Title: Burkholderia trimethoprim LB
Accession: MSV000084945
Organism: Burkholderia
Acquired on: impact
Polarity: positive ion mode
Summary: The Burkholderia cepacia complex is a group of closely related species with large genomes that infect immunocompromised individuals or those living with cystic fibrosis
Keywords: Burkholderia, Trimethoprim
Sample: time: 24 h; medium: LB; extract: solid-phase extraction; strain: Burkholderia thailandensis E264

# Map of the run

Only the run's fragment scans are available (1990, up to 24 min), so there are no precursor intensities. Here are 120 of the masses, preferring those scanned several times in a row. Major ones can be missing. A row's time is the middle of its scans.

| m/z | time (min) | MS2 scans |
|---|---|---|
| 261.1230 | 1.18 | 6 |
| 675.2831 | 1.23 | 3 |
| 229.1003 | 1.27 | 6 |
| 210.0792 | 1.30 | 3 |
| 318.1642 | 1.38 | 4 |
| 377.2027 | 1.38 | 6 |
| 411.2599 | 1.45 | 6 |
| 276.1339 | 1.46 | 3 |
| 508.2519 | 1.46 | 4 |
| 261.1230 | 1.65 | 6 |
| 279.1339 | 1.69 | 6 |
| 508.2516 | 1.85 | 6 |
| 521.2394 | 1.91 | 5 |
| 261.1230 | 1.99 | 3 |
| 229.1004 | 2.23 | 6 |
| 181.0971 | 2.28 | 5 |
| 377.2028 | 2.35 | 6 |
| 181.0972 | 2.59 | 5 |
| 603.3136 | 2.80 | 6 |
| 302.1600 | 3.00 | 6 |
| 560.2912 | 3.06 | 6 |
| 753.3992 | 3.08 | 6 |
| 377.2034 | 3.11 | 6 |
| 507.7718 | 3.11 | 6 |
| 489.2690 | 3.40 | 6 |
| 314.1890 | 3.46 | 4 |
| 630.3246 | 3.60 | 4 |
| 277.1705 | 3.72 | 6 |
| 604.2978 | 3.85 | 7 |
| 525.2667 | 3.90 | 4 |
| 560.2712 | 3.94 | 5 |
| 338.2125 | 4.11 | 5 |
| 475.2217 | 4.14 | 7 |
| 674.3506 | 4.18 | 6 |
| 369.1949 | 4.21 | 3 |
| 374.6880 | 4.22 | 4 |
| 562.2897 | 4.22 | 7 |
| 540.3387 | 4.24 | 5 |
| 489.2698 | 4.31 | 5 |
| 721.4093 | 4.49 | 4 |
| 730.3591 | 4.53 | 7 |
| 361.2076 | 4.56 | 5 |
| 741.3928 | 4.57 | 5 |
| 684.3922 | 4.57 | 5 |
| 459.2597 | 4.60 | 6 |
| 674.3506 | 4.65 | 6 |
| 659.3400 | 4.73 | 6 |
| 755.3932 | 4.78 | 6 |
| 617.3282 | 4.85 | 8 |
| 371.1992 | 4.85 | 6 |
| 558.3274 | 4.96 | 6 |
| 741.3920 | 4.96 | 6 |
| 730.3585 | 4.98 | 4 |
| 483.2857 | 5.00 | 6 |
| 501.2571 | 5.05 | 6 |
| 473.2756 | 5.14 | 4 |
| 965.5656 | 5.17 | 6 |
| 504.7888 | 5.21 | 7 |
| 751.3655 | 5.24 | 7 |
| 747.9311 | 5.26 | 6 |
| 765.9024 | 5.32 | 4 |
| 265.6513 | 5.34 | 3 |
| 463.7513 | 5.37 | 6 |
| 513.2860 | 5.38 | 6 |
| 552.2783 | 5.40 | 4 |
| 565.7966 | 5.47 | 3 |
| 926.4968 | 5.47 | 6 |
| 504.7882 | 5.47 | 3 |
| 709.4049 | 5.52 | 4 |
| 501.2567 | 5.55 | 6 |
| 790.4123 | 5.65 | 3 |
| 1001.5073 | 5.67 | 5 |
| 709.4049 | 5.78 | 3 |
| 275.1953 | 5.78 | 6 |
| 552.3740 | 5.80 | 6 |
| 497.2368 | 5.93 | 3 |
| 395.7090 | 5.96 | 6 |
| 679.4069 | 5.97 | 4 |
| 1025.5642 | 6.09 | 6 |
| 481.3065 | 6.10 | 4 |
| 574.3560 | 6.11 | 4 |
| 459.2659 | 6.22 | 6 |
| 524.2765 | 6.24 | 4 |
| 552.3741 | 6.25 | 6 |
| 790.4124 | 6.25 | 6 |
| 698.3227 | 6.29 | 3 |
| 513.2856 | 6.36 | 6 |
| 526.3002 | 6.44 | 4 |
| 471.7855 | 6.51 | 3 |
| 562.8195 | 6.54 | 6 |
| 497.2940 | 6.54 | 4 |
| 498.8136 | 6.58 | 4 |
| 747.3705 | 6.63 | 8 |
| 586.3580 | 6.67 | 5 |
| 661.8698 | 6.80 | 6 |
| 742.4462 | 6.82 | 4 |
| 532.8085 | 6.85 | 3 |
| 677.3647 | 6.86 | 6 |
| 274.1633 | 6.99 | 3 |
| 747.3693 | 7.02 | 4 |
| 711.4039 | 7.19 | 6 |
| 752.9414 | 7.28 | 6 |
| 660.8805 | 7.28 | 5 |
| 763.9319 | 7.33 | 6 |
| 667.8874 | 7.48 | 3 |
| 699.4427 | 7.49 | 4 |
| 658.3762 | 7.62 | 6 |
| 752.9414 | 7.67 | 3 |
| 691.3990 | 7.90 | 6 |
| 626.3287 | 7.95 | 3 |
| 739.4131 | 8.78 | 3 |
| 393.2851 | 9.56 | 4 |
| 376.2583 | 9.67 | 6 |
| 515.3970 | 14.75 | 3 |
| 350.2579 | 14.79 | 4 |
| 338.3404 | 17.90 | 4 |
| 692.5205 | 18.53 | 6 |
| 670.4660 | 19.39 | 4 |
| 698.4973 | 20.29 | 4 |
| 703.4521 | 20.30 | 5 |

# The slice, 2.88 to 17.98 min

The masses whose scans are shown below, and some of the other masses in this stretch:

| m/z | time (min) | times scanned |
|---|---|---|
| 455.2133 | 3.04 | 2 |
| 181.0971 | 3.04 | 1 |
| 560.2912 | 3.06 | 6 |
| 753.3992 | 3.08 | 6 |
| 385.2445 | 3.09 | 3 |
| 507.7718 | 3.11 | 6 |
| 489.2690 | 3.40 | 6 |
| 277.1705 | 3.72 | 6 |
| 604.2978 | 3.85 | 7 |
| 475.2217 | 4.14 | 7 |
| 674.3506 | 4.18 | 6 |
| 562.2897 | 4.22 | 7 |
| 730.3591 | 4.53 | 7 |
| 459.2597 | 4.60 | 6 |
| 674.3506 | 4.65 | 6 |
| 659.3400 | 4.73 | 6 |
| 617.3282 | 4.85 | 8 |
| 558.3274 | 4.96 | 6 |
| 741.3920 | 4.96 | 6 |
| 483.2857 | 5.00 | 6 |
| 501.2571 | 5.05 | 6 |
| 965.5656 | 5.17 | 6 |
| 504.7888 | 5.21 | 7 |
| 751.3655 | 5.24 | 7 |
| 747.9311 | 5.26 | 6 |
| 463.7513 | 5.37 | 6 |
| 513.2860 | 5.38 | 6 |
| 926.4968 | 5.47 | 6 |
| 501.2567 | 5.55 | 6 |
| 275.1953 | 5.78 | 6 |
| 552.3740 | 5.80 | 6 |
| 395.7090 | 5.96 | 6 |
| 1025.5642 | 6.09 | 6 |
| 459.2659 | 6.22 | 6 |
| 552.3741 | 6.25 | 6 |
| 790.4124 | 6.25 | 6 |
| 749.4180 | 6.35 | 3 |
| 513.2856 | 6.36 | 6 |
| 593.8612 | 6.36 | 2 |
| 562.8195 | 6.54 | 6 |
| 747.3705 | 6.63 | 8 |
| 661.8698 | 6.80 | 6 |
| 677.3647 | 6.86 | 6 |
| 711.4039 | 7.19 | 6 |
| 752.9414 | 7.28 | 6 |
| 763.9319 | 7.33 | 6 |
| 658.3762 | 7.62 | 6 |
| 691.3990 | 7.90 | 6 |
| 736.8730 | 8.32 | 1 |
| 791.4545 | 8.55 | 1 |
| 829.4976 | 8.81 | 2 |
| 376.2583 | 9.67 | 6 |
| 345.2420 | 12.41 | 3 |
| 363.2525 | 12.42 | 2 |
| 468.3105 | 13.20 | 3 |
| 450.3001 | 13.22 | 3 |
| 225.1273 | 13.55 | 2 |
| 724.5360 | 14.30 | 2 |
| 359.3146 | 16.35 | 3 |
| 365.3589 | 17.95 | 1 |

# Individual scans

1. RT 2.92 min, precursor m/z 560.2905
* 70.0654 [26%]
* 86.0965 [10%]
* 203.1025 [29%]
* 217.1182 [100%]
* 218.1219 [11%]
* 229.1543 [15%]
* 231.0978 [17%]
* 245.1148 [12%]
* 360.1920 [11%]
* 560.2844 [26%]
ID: Likely formula C24H41N5O10 ([M+H]+, ion C24H42N5O10+). Likely class: Polypeptides.
Possible structures for C24H41N5O10 [M+H]+ (probability):
  12% CCC(C)C(NC(=O)C(CCC(=O)O)NC(=O)C(N)C(C)O)C(=O)N1CCCC1C(=O)NC(C(=O)O)C(C)O (in silico)
  7% CC(C)CC(NC(=O)C(CCC(=O)O)NC(=O)C(N)C(C)O)C(=O)N1CCCC1C(=O)NC(C(=O)O)C(C)O (in silico)
  81% not listed
Peak assignments:
  360.1920 C21H28O5+•
  245.1148 C13H15N3O2+•
  231.0978 C9H15N2O5+
  217.1182 C9H17N2O4+
  203.1025 C8H15N2O4+
  86.0965 C5H12N+
  70.0654 C4H8N+

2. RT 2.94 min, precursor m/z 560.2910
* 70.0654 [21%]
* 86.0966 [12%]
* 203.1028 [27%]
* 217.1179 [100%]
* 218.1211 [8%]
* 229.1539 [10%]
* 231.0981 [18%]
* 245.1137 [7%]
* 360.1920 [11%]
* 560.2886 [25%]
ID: Likely formula C24H41N5O10 ([M+H]+, ion C24H42N5O10+). Likely class: Polypeptides.
Possible structures for C24H41N5O10 [M+H]+ (probability):
  12% CCC(C)C(NC(=O)C(CCC(=O)O)NC(=O)C(N)C(C)O)C(=O)N1CCCC1C(=O)NC(C(=O)O)C(C)O (in silico)
  7% CC(C)CC(NC(=O)C(CCC(=O)O)NC(=O)C(N)C(C)O)C(=O)N1CCCC1C(=O)NC(C(=O)O)C(C)O (in silico)
  81% not listed
Peak assignments:
  560.2886 C24H42N5O10+ (precursor)
  360.1920 C21H28O5+•
  245.1137 C10H17N2O5+
  231.0981 C9H15N2O5+
  217.1179 C9H17N2O4+
  203.1028 C8H15N2O4+
  86.0966 C5H12N+
  70.0654 C4H8N+

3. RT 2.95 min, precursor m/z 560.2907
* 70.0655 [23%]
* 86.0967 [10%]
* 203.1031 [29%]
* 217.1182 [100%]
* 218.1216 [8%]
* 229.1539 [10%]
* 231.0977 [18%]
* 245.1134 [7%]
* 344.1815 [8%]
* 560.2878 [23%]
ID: Likely formula C24H41N5O10 ([M+H]+, ion C24H42N5O10+). Likely class: Polypeptides.
Possible structures for C24H41N5O10 [M+H]+ (probability):
  12% CCC(C)C(NC(=O)C(CCC(=O)O)NC(=O)C(N)C(C)O)C(=O)N1CCCC1C(=O)NC(C(=O)O)C(C)O (in silico)
  7% CC(C)CC(NC(=O)C(CCC(=O)O)NC(=O)C(N)C(C)O)C(=O)N1CCCC1C(=O)NC(C(=O)O)C(C)O (in silico)
  81% not listed
Peak assignments:
  560.2878 C24H42N5O10+ (precursor)
  344.1815 C15H26N3O6+
  245.1134 C10H17N2O5+
  231.0977 C9H15N2O5+
  217.1182 C9H17N2O4+
  203.1031 C8H15N2O4+
  86.0967 C5H12N+
  70.0655 C4H8N+

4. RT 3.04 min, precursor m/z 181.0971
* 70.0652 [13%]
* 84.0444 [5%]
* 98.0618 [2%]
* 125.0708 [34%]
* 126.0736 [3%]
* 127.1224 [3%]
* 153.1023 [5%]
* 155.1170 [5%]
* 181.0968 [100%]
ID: Ion formula C9H13N2O2+; adduct and structure open.
Peak assignments:
  181.0968 C9H13N2O2+ (precursor)
  153.1023 C8H13N2O+
  125.0708 C6H9N2O+
  84.0444 C4H6NO+
  70.0652 C4H8N+

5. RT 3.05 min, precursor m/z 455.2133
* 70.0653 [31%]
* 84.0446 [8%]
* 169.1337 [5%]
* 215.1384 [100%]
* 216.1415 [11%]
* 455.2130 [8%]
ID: Likely formula C20H30N4O8 ([M+H]+, ion C20H31N4O8+).
Possible structures for C20H30N4O8 [M+H]+ (probability):
  20% CC(C)C(NC(=O)C1CCCN1C(=O)C(CCC(=O)O)NC(=O)C1CCC(=O)N1)C(=O)O (in silico)
  80% not listed
Peak assignments:
  455.2130 C20H31N4O8+ (precursor)
  215.1384 C10H19N2O3+
  169.1337 C9H17N2O+
  84.0446 C4H6NO+
  70.0653 C4H8N+

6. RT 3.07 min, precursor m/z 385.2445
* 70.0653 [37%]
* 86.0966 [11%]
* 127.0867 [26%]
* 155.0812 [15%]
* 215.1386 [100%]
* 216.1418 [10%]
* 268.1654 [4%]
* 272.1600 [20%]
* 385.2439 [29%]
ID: Likely formula C18H32N4O5 ([M+H]+, ion C18H33N4O5+). Likely class: Polypeptides.
Possible structures for C18H32N4O5 [M+H]+ (probability):
  11% CC(C)CC(N)C(=O)NCC(=O)N1CCCC1C(=O)NC(C(=O)O)C(C)C (in silico)
  9% CCC(C)C(N)C(=O)NCC(=O)N1CCCC1C(=O)NC(C(=O)O)C(C)C (in silico)
  80% not listed
Peak assignments:
  385.2439 C18H33N4O5+ (precursor)
  272.1600 C12H22N3O4+
  268.1654 C13H22N3O3+
  215.1386 C10H19N2O3+
  155.0812 C7H11N2O2+
  127.0867 C6H11N2O+
  86.0966 C5H12N+
  70.0653 C4H8N+

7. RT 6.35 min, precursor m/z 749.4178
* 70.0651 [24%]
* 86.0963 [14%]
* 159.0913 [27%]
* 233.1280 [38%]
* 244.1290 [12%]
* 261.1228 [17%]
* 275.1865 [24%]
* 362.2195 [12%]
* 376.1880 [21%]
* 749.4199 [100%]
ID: Low-mass fragments fit 159.0913 C10H11N2+, 86.0963 C5H12N+, 70.0651 C4H8N+. Commonly read as 159.0913 (tryptophan immonium), 86.0963 (leucine or isoleucine immonium), 70.0651 (proline immonium), though other structures fit. Formula: undetermined. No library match.

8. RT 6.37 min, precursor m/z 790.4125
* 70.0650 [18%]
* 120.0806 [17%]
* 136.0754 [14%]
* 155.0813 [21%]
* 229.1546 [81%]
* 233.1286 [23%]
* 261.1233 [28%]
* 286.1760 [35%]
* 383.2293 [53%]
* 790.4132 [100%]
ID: [M+H]+ of C41H55N7O9; probably CCC(C)C(NC(=O)C1CCCN1C(=O)CNC(=O)C1CCCN1C(=O)C(Cc1ccccc1)NC(=O)C1CCCN1C(=O)C(N)Cc1ccc(O)cc1)C(=O)O or a near isomer.
Peak assignments:
  790.4132 C41H56N7O9+ (precursor)
  261.1233 C14H17N2O3+
  233.1286 C13H17N2O2+
  155.0813 C7H11N2O2+
  136.0754 C8H10NO+
  70.0650 C4H8N+

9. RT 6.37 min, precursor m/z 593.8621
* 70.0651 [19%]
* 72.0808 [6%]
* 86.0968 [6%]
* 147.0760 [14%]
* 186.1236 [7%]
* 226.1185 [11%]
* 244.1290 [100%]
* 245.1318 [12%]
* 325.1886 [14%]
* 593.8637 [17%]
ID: Low-mass fragments fit 147.0760 C5H11N2O3+, 86.0968 C5H12N+, 72.0808 C4H10N+, 70.0651 C4H8N+. Commonly read as 70.0651 (proline immonium), though other structures fit. Formula: undetermined. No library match.

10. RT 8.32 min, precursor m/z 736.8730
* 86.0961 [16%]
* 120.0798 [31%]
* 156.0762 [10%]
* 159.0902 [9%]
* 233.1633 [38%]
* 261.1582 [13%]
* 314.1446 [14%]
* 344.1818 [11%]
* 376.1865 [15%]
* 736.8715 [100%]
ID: Low-mass fragments fit 156.0762 C6H10N3O2+, 86.0961 C5H12N+. Commonly read as 86.0961 (leucine or isoleucine immonium), though other structures fit. Formula: undetermined. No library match.

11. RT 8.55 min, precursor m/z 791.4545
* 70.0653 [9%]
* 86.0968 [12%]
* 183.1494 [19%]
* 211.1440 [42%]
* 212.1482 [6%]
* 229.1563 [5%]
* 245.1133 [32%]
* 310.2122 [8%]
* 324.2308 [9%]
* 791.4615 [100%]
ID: Low-mass fragments fit 86.0968 C5H12N+, 70.0653 C4H8N+. Commonly read as 86.0968 (leucine or isoleucine immonium), 70.0653 (proline immonium), though other structures fit. Formula: undetermined. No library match.

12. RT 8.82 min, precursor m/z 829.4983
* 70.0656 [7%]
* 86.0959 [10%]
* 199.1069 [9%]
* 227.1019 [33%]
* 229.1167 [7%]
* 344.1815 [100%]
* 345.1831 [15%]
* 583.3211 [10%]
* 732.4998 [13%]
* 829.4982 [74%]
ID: Low-mass fragments fit 86.0959 C5H12N+, 70.0656 C4H8N+. Formula: undetermined. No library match.

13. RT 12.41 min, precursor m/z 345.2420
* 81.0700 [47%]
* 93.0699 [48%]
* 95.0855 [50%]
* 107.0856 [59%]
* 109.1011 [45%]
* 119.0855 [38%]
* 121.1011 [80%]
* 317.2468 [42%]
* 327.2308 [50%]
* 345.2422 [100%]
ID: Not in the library, but it fragments like 1-Naphthalenecarboxylic acid, 5-[2-(3-furanyl)ethyl]decahydro-1,4a-dimethyl-6-methylene-, (1S,4aS,5R)- (C=C1CCC2C(C)(C(=O)O)CCCC2(C)C1CCc1ccoc1) offset by +28.0313 = +C2H4. Likely C22H32O3, observed as [M+H]+. The scaffold is a hypothesis.
Peak assignments:
  345.2422 C22H33O3+ (precursor)
  327.2308 C22H31O2+
  121.1011 C9H13+
  119.0855 C9H11+
  109.1011 C8H13+
  107.0856 C8H11+
  95.0855 C7H11+
  93.0699 C7H9+
  81.0700 C6H9+

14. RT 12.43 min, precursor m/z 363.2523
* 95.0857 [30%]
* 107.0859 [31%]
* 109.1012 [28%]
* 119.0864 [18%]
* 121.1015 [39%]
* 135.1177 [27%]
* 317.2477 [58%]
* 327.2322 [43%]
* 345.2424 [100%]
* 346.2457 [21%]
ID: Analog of copalic acid (C=C1CCC2C(C)(C)CCCC2(C)C1CCC(C)=CC(=O)O); mass difference +58.0055, +C2H2O2. So [M+H]+ of C22H34O4. The link is tentative.
Peak assignments:
  345.2424 C22H33O3+
  327.2322 C22H31O2+
  317.2477 C21H33O2+
  135.1177 C10H15+
  121.1015 C9H13+
  119.0864 C9H11+
  109.1012 C8H13+
  107.0859 C8H11+
  95.0857 C7H11+

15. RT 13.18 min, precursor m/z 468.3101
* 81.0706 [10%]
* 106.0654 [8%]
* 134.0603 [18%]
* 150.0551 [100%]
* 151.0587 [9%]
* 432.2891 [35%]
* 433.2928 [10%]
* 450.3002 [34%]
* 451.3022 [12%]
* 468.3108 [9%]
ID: Likely formula C29H41NO4 ([M+H]+, ion C29H42NO4+). Likely class: Prenol lipids.
Possible structures for C29H41NO4 [M+H]+ (probability):
  48% Xanthomonic acid, CC(=CCCC(C)=CCc1cc(C(=O)O)ccc1N)CCC=C(C)CCC=C(C)CCC(=O)O
  52% not listed
Peak assignments:
  468.3108 C29H42NO4+ (precursor)
  450.3002 C29H40NO3+
  432.2891 C29H38NO2+
  150.0551 C8H8NO2+
  134.0603 C8H8NO+
  106.0654 C7H8N+
  81.0706 C6H9+

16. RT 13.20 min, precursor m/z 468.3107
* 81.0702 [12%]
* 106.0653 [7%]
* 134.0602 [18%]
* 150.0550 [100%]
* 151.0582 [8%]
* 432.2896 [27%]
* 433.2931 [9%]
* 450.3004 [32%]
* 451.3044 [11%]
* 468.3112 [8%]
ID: Likely formula C29H41NO4 ([M+H]+, ion C29H42NO4+). Likely class: Prenol lipids.
Possible structures for C29H41NO4 [M+H]+ (probability):
  48% Xanthomonic acid, CC(=CCCC(C)=CCc1cc(C(=O)O)ccc1N)CCC=C(C)CCC=C(C)CCC(=O)O
  52% not listed
Peak assignments:
  468.3112 C29H42NO4+ (precursor)
  450.3004 C29H40NO3+
  432.2896 C29H38NO2+
  150.0550 C8H8NO2+
  134.0602 C8H8NO+
  106.0653 C7H8N+
  81.0702 C6H9+

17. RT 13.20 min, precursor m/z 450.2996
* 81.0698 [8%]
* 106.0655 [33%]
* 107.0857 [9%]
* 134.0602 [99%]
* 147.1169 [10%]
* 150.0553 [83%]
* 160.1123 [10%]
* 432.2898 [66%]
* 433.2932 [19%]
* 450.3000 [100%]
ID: Comes out with scan 15, and the two masses fit one molecule, C29H41NO4, as [M+H]+ there and [M+H-H2O]+ here. So this ion is probably C29H40NO3+.
Peak assignments:
  450.3000 C29H40NO3+ (precursor)
  432.2898 C29H38NO2+
  160.1123 C11H14N+
  150.0553 C8H8NO2+
  147.1169 C11H15+
  134.0602 C8H8NO+
  107.0857 C8H11+
  106.0655 C7H8N+
  81.0698 C6H9+

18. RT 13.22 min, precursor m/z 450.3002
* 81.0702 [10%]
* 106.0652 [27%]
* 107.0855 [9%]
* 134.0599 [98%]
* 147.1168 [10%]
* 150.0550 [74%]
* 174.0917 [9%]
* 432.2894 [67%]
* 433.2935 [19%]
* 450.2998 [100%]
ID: Appears at about the same time as scan 15, and together they fit one molecule, C29H41NO4, as [M+H]+ there and [M+H-H2O]+ here. So this ion is probably C29H40NO3+.
Peak assignments:
  450.2998 C29H40NO3+ (precursor)
  432.2894 C29H38NO2+
  174.0917 C11H12NO+
  150.0550 C8H8NO2+
  147.1168 C11H15+
  134.0599 C8H8NO+
  107.0855 C8H11+
  106.0652 C7H8N+
  81.0702 C6H9+

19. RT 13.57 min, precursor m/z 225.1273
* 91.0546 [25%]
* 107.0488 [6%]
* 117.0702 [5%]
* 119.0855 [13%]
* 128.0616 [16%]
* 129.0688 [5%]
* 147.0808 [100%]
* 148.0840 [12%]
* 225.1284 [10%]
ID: Ion formula C16H17O+; adduct and structure open.
Peak assignments:
  225.1284 C16H17O+ (precursor)
  147.0808 C10H11O+
  129.0688 C10H9+
  128.0616 C10H8+•
  119.0855 C9H11+
  117.0702 C9H9+
  107.0488 C7H7O+
  91.0546 C7H7+

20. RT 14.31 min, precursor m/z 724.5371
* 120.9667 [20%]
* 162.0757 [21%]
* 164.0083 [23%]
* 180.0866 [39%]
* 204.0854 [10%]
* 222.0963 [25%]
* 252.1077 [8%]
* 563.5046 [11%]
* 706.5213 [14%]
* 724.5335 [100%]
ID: Tentatively Bacteriohopanepentol ether, CC(CC(O)C(O)C(O)C(O)COC1C(N)C(O)C(O)C1(O)CO)C1CCC2(C)C1CCC1(C)C2CCC2C3(C)CCCC(C)(C)C3CCC21C or a related isomer (C41H73NO9, [M+H]+).
Possible structures for C41H73NO9 [M+H]+ (probability):
  43% Bacteriohopanepentol ether, CC(CC(O)C(O)C(O)C(O)COC1C(N)C(O)C(O)C1(O)CO)C1CCC2(C)C1CCC1(C)C2CCC2C3(C)CCCC(C)(C)C3CCC21C
  57% not listed
Peak assignments:
  724.5335 C41H74NO9+ (precursor)
  706.5213 C41H72NO8+
  563.5046 C36H67O4+
  252.1077 C9H18NO7+
  222.0963 C8H16NO6+
  204.0854 C8H14NO5+
  180.0866 C6H14NO5+
  162.0757 C6H12NO4+

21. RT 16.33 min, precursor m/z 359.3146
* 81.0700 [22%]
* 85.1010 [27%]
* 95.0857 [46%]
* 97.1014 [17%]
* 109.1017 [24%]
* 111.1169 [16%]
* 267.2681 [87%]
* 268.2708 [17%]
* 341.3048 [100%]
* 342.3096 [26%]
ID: C21H42O4, [M+H]+: MG 18:0 or an isomer (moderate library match). Compound class: monoacylglycerol.
Peak assignments:
  341.3048 C21H41O3+
  267.2681 C18H35O+
  111.1169 C8H15+
  109.1017 C8H13+
  97.1014 C7H13+
  95.0857 C7H11+
  85.1010 C6H13+
  81.0700 C6H9+

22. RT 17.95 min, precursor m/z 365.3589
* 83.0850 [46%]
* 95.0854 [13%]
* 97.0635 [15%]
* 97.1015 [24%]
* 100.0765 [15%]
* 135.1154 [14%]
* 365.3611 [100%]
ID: Best ion formula, uncertain: C24H46NO+. What was isolated is the M+1 isotope of that ion.

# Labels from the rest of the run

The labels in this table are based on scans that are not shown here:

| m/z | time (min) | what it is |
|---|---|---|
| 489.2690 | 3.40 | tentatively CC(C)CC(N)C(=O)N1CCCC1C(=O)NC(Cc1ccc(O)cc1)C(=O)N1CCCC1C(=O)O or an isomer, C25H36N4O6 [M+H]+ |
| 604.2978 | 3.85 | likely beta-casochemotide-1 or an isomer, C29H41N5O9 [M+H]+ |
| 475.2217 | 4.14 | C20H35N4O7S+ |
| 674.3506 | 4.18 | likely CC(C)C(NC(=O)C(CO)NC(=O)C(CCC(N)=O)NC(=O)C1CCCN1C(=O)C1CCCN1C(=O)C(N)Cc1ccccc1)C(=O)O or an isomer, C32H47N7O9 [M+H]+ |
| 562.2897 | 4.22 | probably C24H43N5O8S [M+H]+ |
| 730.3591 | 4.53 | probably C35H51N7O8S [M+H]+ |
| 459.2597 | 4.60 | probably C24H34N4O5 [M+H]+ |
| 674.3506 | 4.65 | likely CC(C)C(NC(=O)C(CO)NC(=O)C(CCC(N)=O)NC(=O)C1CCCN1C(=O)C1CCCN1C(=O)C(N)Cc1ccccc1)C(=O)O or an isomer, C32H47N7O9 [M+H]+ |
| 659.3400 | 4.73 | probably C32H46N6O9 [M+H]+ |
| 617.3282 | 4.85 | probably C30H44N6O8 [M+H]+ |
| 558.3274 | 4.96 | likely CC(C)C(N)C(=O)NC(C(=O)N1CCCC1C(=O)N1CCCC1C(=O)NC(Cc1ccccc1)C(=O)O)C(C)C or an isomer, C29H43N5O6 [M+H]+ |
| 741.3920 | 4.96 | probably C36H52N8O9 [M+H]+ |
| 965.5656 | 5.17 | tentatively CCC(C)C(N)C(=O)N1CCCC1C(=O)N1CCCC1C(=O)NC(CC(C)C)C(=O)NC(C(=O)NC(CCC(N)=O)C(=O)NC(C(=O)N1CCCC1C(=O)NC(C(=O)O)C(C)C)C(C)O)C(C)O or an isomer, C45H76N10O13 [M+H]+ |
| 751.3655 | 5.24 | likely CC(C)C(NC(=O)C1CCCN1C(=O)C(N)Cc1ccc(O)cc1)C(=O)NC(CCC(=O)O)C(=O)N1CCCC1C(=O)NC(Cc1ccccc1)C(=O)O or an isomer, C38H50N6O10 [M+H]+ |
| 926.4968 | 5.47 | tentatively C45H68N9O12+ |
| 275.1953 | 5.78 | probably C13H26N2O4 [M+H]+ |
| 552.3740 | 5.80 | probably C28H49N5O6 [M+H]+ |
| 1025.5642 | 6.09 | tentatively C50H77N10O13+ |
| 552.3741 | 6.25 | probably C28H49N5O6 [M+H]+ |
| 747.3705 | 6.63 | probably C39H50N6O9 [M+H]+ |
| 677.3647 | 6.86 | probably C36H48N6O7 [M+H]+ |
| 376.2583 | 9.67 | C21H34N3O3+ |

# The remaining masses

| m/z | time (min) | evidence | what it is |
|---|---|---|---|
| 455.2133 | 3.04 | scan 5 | probably C20H30N4O8 [M+H]+ |
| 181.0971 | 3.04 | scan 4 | C9H13N2O2+ |
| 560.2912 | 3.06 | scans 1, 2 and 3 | probably C24H41N5O10 [M+H]+ |
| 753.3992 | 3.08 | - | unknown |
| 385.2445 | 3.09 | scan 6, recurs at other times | probably C18H32N4O5 [M+H]+ (perhaps background, or a peak's tail) |
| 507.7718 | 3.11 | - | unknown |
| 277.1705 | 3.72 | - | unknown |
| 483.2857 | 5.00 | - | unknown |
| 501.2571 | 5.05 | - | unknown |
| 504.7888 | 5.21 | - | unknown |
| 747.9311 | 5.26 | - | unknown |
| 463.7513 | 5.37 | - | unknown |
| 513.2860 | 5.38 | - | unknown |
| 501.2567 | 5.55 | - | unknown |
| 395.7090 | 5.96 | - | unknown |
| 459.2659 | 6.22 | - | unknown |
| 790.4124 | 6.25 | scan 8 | likely CCC(C)C(NC(=O)C1CCCN1C(=O)CNC(=O)C1CCCN1C(=O)C(Cc1ccccc1)NC(=O)C1CCCN1C(=O)C(N)Cc1ccc(O)cc1)C(=O)O or an isomer, C41H55N7O9 [M+H]+ |
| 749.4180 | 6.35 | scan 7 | unknown |
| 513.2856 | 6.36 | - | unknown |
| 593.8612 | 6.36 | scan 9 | unknown |
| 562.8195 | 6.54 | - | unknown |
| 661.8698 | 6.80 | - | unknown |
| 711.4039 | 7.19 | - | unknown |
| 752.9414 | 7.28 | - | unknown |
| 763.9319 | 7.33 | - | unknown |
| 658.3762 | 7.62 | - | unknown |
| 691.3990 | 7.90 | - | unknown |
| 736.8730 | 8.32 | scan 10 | unknown |
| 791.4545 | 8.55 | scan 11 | unknown |
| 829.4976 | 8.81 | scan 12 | unknown |
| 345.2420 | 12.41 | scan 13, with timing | probably [M+H-H2O]+ of the molecule that gives 363.2525 (C22H34O4) |
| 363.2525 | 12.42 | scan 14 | probably C22H34O4 [M+H]+ |
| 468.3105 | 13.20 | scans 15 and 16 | probably C29H41NO4 [M+H]+ |
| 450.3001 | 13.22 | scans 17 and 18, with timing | probably [M+H-H2O]+ of the molecule that gives 468.3105 (C29H41NO4) |
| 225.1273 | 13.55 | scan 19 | C16H17O+ |
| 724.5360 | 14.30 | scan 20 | tentatively Bacteriohopanepentol ether or an isomer, C41H73NO9 [M+H]+ |
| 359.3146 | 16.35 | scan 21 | tentatively MG 18:0 or an isomer, C21H42O4 [M+H]+ |
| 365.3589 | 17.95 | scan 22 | perhaps an isotope peak of C24H46NO+ |

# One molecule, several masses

- At 12.42 min, 2 masses probably come from one molecule, C22H34O4: 363.2525 [M+H]+ and 345.2420 [M+H-H2O]+.
- At 13.20 min, 2 masses probably come from one molecule, C29H41NO4: 468.3105 [M+H]+ and 450.3001 [M+H-H2O]+.